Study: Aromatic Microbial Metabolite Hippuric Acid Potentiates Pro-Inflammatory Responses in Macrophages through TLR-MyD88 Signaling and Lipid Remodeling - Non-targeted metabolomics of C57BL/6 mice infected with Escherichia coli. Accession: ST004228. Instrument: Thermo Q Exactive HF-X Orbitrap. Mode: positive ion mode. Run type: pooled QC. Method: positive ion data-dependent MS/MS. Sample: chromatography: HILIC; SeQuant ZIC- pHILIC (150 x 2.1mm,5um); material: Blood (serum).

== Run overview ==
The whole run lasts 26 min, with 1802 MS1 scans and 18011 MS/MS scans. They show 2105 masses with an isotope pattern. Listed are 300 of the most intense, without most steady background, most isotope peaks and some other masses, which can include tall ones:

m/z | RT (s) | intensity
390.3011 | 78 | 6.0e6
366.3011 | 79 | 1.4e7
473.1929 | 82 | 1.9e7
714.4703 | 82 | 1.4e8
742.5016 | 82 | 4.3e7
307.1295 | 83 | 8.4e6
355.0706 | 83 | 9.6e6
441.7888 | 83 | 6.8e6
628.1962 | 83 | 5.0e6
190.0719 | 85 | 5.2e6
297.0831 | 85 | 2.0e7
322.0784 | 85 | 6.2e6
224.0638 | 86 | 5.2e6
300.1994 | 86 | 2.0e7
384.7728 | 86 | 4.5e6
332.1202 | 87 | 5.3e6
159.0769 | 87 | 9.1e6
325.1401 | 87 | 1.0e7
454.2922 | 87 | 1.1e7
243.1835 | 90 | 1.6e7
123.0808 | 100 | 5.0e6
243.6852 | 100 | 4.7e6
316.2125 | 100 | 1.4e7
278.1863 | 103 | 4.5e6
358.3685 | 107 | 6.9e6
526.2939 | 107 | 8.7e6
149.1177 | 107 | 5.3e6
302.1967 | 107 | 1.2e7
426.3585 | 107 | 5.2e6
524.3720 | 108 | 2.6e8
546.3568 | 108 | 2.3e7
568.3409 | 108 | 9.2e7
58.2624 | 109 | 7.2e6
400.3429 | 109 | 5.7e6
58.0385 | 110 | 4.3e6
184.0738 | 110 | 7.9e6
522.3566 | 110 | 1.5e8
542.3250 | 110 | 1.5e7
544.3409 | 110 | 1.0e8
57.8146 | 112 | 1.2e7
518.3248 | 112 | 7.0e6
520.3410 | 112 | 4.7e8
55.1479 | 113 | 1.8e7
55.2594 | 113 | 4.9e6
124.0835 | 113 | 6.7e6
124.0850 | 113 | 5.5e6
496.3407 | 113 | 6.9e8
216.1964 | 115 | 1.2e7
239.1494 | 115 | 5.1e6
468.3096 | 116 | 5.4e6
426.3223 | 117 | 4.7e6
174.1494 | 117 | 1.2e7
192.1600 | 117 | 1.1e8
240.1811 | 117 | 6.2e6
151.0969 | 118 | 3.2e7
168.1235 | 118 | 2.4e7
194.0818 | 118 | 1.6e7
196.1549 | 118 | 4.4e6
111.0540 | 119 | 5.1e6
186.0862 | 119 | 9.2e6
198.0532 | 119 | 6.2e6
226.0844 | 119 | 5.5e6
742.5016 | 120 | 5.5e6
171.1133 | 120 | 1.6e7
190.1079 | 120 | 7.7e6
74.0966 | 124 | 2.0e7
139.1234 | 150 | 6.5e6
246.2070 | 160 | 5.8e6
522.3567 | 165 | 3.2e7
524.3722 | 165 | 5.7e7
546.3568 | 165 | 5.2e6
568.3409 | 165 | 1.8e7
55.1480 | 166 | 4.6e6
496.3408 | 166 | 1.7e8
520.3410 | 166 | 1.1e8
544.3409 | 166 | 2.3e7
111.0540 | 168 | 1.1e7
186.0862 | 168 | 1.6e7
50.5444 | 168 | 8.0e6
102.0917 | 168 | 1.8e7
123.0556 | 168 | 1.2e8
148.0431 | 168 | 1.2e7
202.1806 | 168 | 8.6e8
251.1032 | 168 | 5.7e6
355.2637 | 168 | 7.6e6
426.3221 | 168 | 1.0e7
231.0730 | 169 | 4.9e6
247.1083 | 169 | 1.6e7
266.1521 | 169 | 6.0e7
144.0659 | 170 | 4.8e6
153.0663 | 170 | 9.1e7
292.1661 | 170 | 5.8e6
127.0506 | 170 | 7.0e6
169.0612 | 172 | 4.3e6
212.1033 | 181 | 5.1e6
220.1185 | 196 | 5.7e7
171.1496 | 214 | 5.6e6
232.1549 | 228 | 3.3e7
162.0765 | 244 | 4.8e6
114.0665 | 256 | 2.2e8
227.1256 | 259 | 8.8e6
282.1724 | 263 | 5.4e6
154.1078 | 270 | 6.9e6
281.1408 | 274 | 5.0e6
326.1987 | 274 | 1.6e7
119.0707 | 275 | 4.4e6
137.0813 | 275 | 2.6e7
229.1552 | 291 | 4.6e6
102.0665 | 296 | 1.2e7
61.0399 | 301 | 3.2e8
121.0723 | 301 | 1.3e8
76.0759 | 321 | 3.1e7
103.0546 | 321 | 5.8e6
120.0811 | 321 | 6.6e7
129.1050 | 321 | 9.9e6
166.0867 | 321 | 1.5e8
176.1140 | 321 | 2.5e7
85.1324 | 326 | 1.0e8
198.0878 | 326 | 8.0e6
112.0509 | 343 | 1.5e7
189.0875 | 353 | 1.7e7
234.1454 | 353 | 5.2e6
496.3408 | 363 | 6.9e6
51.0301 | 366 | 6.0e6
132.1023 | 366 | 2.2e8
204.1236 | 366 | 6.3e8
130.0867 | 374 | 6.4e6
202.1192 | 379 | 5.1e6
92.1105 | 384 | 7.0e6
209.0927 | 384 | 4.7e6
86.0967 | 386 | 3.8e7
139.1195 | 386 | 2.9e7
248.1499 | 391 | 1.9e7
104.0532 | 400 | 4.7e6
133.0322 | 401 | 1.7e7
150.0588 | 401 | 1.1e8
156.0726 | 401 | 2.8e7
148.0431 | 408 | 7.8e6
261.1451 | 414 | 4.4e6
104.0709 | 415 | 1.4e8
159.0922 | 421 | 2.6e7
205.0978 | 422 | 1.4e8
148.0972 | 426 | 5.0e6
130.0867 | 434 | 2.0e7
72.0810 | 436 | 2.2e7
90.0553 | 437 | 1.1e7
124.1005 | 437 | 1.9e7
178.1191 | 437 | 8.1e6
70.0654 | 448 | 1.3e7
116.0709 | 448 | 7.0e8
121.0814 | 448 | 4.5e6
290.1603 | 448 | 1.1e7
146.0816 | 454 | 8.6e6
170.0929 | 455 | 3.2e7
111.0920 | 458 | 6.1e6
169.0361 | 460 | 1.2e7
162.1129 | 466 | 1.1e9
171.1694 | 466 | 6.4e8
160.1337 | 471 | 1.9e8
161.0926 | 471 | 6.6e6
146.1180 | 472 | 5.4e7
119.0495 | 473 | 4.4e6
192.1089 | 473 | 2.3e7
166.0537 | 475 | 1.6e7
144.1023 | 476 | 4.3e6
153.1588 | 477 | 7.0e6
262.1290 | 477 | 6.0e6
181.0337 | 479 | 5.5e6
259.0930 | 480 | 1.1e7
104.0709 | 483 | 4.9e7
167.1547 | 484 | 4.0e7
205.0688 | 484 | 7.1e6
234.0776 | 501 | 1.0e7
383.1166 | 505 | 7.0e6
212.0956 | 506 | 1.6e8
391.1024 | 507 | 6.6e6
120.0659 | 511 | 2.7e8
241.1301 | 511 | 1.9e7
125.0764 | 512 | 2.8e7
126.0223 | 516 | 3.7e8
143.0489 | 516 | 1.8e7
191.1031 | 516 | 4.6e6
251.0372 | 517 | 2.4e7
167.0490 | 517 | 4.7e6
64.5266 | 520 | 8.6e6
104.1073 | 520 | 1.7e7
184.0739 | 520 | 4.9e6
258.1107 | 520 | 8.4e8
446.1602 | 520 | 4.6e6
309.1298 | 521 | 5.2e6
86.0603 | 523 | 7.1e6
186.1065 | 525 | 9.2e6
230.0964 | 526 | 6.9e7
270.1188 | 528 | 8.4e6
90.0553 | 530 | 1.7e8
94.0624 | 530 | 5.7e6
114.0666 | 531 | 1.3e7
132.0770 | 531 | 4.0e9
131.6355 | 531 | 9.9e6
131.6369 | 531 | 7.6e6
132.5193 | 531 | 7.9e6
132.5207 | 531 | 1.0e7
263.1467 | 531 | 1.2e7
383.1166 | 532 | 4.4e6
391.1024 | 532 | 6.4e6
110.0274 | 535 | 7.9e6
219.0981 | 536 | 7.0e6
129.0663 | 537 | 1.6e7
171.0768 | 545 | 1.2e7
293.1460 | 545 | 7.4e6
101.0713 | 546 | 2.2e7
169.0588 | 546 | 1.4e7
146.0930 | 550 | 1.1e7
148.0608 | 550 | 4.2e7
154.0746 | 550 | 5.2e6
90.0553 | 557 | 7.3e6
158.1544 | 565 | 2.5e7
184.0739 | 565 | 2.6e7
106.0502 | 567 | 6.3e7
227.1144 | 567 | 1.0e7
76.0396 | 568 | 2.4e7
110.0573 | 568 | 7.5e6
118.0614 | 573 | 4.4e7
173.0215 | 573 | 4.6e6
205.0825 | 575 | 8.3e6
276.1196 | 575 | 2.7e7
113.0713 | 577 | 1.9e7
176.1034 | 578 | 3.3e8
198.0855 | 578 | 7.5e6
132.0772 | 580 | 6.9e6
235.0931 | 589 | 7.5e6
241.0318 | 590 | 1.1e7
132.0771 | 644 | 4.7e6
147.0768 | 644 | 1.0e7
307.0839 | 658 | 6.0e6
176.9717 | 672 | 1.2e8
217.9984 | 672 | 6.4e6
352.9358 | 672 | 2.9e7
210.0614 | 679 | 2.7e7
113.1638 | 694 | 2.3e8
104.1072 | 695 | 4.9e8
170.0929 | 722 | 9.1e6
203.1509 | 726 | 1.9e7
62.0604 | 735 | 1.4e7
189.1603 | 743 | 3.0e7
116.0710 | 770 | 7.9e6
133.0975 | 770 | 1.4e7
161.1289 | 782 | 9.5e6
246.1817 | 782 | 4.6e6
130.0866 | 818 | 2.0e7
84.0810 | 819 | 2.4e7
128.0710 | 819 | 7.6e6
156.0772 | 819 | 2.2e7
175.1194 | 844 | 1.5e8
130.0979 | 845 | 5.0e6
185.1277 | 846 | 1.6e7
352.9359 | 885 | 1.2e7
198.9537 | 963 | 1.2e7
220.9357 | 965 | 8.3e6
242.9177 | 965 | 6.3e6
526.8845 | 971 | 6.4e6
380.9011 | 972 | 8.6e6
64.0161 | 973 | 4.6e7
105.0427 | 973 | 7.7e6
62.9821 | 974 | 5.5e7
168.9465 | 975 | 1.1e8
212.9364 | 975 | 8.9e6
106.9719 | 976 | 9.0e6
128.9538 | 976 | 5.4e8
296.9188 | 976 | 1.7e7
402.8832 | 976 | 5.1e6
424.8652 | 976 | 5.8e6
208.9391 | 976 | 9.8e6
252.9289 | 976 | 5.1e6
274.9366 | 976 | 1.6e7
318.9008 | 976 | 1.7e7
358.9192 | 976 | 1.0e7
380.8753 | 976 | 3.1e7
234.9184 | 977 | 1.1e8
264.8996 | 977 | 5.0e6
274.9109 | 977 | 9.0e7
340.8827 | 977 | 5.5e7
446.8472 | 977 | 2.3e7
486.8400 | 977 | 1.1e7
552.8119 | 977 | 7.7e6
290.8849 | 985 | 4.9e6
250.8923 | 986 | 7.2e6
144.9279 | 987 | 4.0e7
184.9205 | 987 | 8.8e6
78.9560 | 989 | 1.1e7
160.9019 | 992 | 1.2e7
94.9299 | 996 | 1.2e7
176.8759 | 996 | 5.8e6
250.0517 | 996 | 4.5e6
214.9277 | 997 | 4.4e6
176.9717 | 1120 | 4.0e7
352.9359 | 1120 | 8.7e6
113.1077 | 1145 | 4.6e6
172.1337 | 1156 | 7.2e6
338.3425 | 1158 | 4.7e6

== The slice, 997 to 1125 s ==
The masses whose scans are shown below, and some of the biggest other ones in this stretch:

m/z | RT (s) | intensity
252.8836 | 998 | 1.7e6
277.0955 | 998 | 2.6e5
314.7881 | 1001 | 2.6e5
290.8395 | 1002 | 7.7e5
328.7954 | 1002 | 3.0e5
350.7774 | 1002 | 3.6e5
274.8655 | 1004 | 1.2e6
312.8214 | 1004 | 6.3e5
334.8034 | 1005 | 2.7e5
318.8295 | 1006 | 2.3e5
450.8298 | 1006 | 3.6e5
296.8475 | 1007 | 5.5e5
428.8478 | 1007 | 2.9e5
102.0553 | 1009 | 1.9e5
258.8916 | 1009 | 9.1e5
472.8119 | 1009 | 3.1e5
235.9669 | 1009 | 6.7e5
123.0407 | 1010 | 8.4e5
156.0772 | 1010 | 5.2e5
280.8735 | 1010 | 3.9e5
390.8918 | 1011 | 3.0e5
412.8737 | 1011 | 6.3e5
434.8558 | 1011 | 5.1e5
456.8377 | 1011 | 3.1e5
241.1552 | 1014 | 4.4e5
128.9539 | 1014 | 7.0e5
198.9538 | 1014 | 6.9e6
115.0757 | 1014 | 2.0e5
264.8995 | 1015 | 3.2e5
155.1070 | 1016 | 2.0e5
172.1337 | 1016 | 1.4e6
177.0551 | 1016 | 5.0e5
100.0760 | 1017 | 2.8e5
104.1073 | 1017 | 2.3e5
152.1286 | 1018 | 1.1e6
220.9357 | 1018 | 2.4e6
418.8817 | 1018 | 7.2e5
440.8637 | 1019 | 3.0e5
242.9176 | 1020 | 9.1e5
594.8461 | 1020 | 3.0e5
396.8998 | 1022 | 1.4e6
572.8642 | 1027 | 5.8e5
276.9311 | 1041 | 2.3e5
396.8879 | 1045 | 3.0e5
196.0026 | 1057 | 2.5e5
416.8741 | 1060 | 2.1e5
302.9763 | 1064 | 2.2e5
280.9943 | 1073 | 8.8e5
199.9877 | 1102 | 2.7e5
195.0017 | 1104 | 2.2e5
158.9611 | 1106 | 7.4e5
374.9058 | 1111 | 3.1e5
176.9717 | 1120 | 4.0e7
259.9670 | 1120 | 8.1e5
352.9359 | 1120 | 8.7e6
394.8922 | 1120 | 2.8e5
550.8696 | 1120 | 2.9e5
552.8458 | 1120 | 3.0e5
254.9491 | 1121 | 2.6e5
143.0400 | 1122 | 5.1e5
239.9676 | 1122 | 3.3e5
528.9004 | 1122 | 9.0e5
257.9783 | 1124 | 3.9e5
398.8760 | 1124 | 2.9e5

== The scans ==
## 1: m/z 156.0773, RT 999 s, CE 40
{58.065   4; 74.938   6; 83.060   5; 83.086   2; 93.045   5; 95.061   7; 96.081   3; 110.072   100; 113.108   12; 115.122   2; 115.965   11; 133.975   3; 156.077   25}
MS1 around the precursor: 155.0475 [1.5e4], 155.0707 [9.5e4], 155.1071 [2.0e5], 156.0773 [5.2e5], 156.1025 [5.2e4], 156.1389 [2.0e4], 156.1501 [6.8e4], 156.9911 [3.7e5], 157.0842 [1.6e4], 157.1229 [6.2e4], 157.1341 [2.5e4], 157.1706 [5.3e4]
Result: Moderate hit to histidine, NC(Cc1cnc[nH]1)C(=O)O; C6H9N3O2 as [M+H]+. The formula is firmer than the structure.
Assigned peaks: 156.077: C6H10N3O2+ precursor; 110.072: C5H8N3+ (CH2O2 lost); 95.061: C5H7N2+ (CH3NO2 lost); 93.045: C5H5N2+ (CH5NO2 lost); 83.060: C4H7N2+ (C2H3NO2 lost)

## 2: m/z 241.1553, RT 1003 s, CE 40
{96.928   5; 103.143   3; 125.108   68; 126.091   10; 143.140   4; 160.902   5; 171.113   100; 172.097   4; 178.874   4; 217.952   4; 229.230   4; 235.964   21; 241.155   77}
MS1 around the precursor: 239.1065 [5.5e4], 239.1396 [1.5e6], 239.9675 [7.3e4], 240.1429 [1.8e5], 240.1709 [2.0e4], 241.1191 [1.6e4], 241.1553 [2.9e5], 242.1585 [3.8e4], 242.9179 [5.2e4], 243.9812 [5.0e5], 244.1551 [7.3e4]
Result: The ion is C12H21N2O3+. Confidence 0.91. Likely class: Carboxylic acids and derivatives.
Assigned peaks: 241.155: C12H21N2O3+ precursor; 171.113: C8H15N2O2+ (C4H6O lost); 126.091: C7H12NO+; 125.108: C7H13N2+

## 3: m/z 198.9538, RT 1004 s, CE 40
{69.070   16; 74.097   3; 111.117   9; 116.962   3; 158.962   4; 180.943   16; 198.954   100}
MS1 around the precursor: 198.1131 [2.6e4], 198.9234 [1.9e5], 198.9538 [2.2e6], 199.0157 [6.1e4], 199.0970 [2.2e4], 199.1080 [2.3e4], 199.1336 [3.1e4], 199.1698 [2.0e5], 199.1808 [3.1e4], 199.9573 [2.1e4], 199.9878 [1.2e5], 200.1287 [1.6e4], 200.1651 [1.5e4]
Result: The ion is CH6NaO6P2+.

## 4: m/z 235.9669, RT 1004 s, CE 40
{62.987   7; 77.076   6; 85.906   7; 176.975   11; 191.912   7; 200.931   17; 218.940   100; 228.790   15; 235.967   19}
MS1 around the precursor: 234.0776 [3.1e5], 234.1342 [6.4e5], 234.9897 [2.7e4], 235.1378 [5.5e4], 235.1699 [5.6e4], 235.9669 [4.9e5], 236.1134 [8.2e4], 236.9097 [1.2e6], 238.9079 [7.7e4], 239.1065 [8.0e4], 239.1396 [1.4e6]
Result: Likely inorganic or metal-containing ion. This scan alone may not settle the call. Confidence 0.78.

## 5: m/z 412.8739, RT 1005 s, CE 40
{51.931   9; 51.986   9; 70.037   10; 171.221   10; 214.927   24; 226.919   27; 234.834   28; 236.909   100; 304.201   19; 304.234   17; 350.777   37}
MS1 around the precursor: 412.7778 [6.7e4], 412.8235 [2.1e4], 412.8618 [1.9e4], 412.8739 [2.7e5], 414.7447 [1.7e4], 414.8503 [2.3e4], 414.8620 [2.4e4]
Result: Likely inorganic or metal-containing ion. Confidence 0.80.

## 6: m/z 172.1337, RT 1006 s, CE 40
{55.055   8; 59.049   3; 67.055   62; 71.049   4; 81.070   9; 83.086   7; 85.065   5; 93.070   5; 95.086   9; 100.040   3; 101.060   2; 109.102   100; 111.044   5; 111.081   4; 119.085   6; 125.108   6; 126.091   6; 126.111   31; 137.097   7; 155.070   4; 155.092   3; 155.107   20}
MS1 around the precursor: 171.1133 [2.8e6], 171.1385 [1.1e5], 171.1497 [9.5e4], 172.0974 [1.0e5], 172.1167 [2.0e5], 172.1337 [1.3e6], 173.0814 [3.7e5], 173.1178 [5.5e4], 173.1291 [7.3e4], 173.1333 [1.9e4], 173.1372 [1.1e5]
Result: The ion is C9H18NO2+. Confidence 1.00.
Assigned peaks: 155.107: C9H15O2+ (NH3 lost); 137.097: C9H13O+ (H2O + NH3 lost); 119.085: C9H11+ (2 H2O + NH3 lost); 111.081: C7H11O+ (C2H7NO lost); 109.102: C8H13+ (CH5NO2 lost); 95.086: C7H11+ (C2H7NO2 lost); 93.070: C7H9+; 85.065: C5H9O+ (C4H9NO lost); 83.086: C6H11+ (C3H7NO2 lost); 81.070: C6H9+ (C3H9NO2 lost); 67.055: C5H7+; 55.055: C4H7+

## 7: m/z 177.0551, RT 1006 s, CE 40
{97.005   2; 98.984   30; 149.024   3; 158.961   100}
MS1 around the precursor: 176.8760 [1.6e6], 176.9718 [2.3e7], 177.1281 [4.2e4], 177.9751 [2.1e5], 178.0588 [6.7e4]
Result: Probably not a sample metabolite as such: calcium adduct ion, CaC4H13N2O3+. Confidence 0.64. The spectrum may be mixed.

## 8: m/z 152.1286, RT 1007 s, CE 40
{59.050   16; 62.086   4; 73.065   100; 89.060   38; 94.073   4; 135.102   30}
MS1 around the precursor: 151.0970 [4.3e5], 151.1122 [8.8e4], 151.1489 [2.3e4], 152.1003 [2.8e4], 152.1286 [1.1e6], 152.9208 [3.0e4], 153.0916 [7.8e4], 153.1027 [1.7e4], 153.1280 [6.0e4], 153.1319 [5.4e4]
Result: Likely formula C6H14O3 ([M+NH4]+, ion C6H18NO3+). Confidence 0.97. Likely class: Organooxygen compounds.
Structure candidates for C6H14O3 [M+NH4]+, most likely first: 2-(2-Ethoxyethoxy)ethanol, CCOCCOCCO (0.60); not listed (0.40)
Assigned peaks: 135.102: C6H15O3+ (NH3 lost); 89.060: C4H9O2+; 73.065: C4H9O+; 59.050: C3H7O+

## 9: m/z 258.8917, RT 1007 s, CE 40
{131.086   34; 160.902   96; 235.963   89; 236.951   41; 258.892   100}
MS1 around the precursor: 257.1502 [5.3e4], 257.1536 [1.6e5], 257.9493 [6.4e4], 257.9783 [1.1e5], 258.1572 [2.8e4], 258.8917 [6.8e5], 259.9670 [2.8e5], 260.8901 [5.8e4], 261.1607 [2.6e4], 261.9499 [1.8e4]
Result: Likely inorganic or metal-containing ion. Confidence 0.65.

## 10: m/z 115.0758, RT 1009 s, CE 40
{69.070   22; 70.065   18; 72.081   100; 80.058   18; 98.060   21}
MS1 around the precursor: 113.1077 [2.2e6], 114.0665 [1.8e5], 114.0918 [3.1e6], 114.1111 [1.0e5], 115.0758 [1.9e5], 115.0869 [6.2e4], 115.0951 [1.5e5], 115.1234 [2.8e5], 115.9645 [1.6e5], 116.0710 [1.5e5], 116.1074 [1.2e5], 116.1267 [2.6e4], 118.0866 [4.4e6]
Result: By mass alone: 70.065 C4H8N+, 69.070 C5H9+. Possible markers: 70.065 (proline immonium). The spectrum may be mixed.

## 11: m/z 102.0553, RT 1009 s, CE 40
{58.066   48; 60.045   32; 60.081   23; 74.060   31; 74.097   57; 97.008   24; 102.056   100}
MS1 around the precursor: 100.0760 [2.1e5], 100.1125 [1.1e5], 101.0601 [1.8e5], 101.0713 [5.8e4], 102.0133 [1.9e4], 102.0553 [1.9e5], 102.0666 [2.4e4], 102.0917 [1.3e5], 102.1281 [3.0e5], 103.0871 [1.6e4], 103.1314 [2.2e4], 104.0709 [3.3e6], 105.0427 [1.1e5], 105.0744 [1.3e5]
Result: The ion is C4H8NO2+. Confidence 1.00. The spectrum may be mixed.
Assigned peaks: 102.056: C4H8NO2+ precursor; 74.060: C3H8NO+ (CO lost); 60.045: C2H6NO+ (C2H2O lost); 58.066: C3H8N+ (CO2 lost)

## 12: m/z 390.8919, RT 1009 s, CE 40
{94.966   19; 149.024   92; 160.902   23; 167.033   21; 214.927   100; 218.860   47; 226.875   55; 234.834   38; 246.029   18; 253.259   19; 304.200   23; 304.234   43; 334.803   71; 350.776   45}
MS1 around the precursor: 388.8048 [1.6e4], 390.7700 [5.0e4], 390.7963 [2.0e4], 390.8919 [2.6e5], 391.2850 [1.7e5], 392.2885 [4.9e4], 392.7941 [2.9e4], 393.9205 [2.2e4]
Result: Likely inorganic or metal-containing ion. Confidence 0.65.

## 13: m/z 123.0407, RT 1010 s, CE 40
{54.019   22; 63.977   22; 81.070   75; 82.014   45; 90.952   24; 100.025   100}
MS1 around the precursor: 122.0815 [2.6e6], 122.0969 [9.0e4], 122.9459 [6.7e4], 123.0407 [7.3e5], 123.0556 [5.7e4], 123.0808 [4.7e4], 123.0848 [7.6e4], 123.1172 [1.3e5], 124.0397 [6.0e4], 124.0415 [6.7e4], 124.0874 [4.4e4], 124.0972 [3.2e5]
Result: Probably not a sample metabolite as such: magnesium adduct ion, MgC4H7N2O+. This scan alone may not settle the call. Confidence 0.74.

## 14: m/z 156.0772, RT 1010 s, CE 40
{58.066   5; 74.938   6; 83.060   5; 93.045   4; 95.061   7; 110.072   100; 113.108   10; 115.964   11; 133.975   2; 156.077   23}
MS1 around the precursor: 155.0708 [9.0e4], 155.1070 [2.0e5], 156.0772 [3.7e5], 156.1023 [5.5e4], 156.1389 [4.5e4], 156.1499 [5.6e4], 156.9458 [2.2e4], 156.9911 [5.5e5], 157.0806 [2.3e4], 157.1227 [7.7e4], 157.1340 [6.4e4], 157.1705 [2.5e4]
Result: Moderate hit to histidine, NC(Cc1cnc[nH]1)C(=O)O; C6H9N3O2 as [M+H]+. The formula is firmer than the structure. (Organic acids and derivatives / Carboxylic acids and derivatives).
Assigned peaks: 156.077: C6H10N3O2+ precursor; 110.072: C5H8N3+ (CH2O2 lost); 95.061: C5H7N2+ (CH3NO2 lost); 93.045: C5H5N2+ (CH5NO2 lost); 83.060: C4H7N2+ (C2H3NO2 lost)

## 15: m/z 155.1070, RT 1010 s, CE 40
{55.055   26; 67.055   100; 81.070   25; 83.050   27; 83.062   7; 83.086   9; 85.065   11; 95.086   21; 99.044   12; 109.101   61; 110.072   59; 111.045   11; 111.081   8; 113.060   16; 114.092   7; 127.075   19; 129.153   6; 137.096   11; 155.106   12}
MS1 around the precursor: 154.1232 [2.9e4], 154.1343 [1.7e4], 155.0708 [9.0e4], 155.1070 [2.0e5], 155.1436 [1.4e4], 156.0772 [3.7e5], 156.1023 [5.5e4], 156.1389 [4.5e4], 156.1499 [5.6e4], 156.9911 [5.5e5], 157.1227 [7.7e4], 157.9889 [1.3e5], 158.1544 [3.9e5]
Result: Likely formula C9H14O2 ([M+H]+, ion C9H15O2+). Confidence 0.85.
Structure candidates for C9H14O2 [M+H]+, most likely first: 5-pentyl-3H-furan-2-one, CCCCCC1=CCC(=O)O1 (0.06); not listed (0.94)
Assigned peaks: 155.106: C9H15O2+ precursor; 137.096: C9H13O+ (H2O lost); 127.075: C7H11O2+ (C2H4 lost); 113.060: C6H9O2+ (C3H6 lost); 111.081: C7H11O+ (C2H4O lost); 111.045: C6H7O2+ (C3H8 lost); 109.101: C8H13+ (CH2O2 lost); 99.044: C5H7O2+ (C4H8 lost); 95.086: C7H11+ (C2H4O2 lost); 85.065: C5H9O+ (C4H6O lost); 83.086: C6H11+ (C3H4O2 lost); 83.050: C5H7O+ (C4H8O lost); 81.070: C6H9+ (C3H6O2 lost); 67.055: C5H7+ (C4H8O2 lost); 55.055: C4H7+

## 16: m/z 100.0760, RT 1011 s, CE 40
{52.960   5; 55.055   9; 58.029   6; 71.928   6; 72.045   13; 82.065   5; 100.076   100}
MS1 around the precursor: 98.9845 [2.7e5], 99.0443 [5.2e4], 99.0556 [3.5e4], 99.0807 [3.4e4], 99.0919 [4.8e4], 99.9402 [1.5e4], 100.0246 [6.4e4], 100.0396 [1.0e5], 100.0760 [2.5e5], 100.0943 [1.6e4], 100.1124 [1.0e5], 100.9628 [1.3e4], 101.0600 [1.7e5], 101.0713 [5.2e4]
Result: The ion is C5H10NO+. Confidence 1.00.
Assigned peaks: 100.076: C5H10NO+ precursor; 82.065: C5H8N+ (H2O lost); 72.045: C3H6NO+ (C2H4 lost); 58.029: C2H4NO+ (C3H6 lost); 55.055: C4H7+ (CH3NO lost)

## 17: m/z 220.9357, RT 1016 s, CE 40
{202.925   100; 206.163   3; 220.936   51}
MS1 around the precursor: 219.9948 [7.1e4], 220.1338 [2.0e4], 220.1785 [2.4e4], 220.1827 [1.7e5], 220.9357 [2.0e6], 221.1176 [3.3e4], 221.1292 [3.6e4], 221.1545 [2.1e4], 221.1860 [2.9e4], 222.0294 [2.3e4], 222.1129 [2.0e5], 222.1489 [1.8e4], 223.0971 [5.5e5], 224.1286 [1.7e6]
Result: Mass differences fit H2O to 202.925.

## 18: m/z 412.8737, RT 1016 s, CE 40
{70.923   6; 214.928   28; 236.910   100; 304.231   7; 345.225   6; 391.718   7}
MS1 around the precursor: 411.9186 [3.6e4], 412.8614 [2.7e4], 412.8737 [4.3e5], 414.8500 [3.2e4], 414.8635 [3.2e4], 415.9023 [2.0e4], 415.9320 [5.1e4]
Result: Likely inorganic or metal-containing ion. Confidence 0.65.

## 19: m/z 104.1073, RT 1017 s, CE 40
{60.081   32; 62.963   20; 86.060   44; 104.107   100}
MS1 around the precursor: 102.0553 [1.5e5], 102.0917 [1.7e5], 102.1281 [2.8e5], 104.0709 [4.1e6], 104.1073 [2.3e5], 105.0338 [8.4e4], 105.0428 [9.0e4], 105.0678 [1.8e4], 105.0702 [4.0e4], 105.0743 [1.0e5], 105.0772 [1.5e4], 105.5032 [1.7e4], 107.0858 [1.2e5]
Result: Ion formula probably C5H14NO+. The spectrum may be mixed.

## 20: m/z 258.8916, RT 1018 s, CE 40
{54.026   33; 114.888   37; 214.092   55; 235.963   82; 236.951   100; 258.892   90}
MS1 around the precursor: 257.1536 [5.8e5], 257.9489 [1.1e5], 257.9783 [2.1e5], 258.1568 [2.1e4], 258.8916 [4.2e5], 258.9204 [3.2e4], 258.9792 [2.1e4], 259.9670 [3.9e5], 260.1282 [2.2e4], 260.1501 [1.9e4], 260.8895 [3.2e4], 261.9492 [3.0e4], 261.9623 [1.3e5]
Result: Likely inorganic or metal-containing ion. Confidence 0.65.

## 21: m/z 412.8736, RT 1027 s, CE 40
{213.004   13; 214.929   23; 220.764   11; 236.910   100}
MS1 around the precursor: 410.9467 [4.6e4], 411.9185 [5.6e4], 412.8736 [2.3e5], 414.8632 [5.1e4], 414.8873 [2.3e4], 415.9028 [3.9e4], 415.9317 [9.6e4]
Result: Likely inorganic or metal-containing ion. Confidence 0.65.

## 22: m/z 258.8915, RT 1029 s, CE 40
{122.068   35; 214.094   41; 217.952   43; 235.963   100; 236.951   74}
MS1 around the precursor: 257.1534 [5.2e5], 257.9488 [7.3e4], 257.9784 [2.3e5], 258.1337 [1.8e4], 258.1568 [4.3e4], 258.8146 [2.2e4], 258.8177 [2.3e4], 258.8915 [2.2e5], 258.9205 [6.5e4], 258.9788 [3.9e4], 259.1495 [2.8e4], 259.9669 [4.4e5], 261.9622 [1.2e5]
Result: Likely inorganic or metal-containing ion. Confidence 0.65.

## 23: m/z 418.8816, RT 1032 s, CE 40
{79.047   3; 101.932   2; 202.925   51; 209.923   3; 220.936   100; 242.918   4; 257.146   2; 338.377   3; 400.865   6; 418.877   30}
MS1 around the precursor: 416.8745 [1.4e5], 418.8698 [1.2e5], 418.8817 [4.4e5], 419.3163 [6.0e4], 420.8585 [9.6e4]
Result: Likely inorganic or metal-containing ion. Confidence 0.80.

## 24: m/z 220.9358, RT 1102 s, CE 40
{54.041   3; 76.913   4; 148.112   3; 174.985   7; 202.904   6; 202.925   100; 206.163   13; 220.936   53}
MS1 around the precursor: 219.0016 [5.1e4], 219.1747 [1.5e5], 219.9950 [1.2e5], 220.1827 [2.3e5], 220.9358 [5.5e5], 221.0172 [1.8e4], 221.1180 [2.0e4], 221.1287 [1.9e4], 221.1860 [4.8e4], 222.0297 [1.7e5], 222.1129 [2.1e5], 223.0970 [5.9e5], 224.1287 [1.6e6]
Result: Likely inorganic or metal-containing ion. Confidence 0.80.

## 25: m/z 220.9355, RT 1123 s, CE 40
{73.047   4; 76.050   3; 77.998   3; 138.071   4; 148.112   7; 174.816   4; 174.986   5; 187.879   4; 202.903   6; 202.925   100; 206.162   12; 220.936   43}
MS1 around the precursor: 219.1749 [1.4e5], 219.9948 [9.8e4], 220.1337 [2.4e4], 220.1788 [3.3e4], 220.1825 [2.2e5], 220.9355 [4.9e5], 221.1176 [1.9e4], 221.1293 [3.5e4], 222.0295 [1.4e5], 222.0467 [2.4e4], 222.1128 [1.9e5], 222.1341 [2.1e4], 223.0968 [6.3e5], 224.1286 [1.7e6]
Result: Likely inorganic or metal-containing ion. Confidence 0.80.

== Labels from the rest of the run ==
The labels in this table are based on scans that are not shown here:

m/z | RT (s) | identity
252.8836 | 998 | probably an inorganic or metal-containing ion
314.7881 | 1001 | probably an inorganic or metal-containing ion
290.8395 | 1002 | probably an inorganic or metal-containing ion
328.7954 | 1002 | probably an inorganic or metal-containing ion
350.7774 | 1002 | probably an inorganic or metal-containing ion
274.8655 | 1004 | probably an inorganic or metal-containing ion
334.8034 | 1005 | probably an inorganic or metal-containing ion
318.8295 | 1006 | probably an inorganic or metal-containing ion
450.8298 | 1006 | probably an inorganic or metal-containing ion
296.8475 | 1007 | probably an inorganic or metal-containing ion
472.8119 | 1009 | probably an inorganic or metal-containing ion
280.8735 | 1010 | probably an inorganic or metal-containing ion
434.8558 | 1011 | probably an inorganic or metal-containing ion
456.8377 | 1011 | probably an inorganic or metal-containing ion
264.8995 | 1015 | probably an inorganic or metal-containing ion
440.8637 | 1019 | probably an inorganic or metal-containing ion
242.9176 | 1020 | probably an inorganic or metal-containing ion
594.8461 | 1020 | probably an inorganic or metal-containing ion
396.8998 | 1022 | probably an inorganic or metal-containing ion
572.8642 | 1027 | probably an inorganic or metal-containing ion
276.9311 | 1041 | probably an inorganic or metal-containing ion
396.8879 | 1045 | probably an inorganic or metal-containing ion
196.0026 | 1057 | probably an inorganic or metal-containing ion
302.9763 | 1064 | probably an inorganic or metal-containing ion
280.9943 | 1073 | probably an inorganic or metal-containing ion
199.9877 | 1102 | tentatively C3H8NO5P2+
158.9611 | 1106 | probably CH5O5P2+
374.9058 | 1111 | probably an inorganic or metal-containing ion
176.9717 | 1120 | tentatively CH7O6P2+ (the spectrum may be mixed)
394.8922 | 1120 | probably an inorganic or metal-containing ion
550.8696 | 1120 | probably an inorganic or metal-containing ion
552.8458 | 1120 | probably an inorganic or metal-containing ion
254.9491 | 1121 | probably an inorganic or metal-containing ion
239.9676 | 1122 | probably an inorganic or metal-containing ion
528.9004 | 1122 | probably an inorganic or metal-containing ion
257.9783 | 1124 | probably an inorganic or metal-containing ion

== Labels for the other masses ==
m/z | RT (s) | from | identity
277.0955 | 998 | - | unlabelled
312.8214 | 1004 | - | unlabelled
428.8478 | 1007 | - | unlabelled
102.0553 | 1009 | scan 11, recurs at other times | C4H8NO2+ (the spectrum may be mixed) (perhaps background, or a peak's tail)
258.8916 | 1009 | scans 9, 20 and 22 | probably an inorganic or metal-containing ion
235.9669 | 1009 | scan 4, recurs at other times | probably an inorganic or metal-containing ion (perhaps background, or a peak's tail)
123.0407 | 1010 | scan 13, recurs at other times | probably a magnesium adduct ion (perhaps background, or a peak's tail)
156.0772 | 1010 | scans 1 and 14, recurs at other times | tentatively histidine or an isomer, C6H9N3O2 [M+H]+ (perhaps background, or a peak's tail)
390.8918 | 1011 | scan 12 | probably an inorganic or metal-containing ion
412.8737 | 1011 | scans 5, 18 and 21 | probably an inorganic or metal-containing ion
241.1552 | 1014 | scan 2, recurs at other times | C12H21N2O3+ (perhaps background, or a peak's tail)
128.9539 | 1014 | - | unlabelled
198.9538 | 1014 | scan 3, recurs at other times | probably CH6NaO6P2+ (perhaps background, or a peak's tail)
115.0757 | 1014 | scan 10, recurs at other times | unlabelled (perhaps background, or a peak's tail)
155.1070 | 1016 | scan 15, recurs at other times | probably C9H14O2 [M+H]+ (perhaps background, or a peak's tail)
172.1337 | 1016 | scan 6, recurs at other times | C9H18NO2+ (perhaps background, or a peak's tail)
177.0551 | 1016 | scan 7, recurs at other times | probably a calcium adduct ion (perhaps background, or a peak's tail)
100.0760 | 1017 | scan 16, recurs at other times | C5H10NO+ (perhaps background, or a peak's tail)
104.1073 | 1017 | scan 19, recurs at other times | tentatively C5H14NO+ (the spectrum may be mixed) (perhaps background, or a peak's tail)
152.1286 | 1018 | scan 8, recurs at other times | probably C6H14O3 [M+NH4]+ (perhaps background, or a peak's tail)
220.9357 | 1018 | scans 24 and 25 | probably an inorganic or metal-containing ion
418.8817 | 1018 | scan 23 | probably an inorganic or metal-containing ion
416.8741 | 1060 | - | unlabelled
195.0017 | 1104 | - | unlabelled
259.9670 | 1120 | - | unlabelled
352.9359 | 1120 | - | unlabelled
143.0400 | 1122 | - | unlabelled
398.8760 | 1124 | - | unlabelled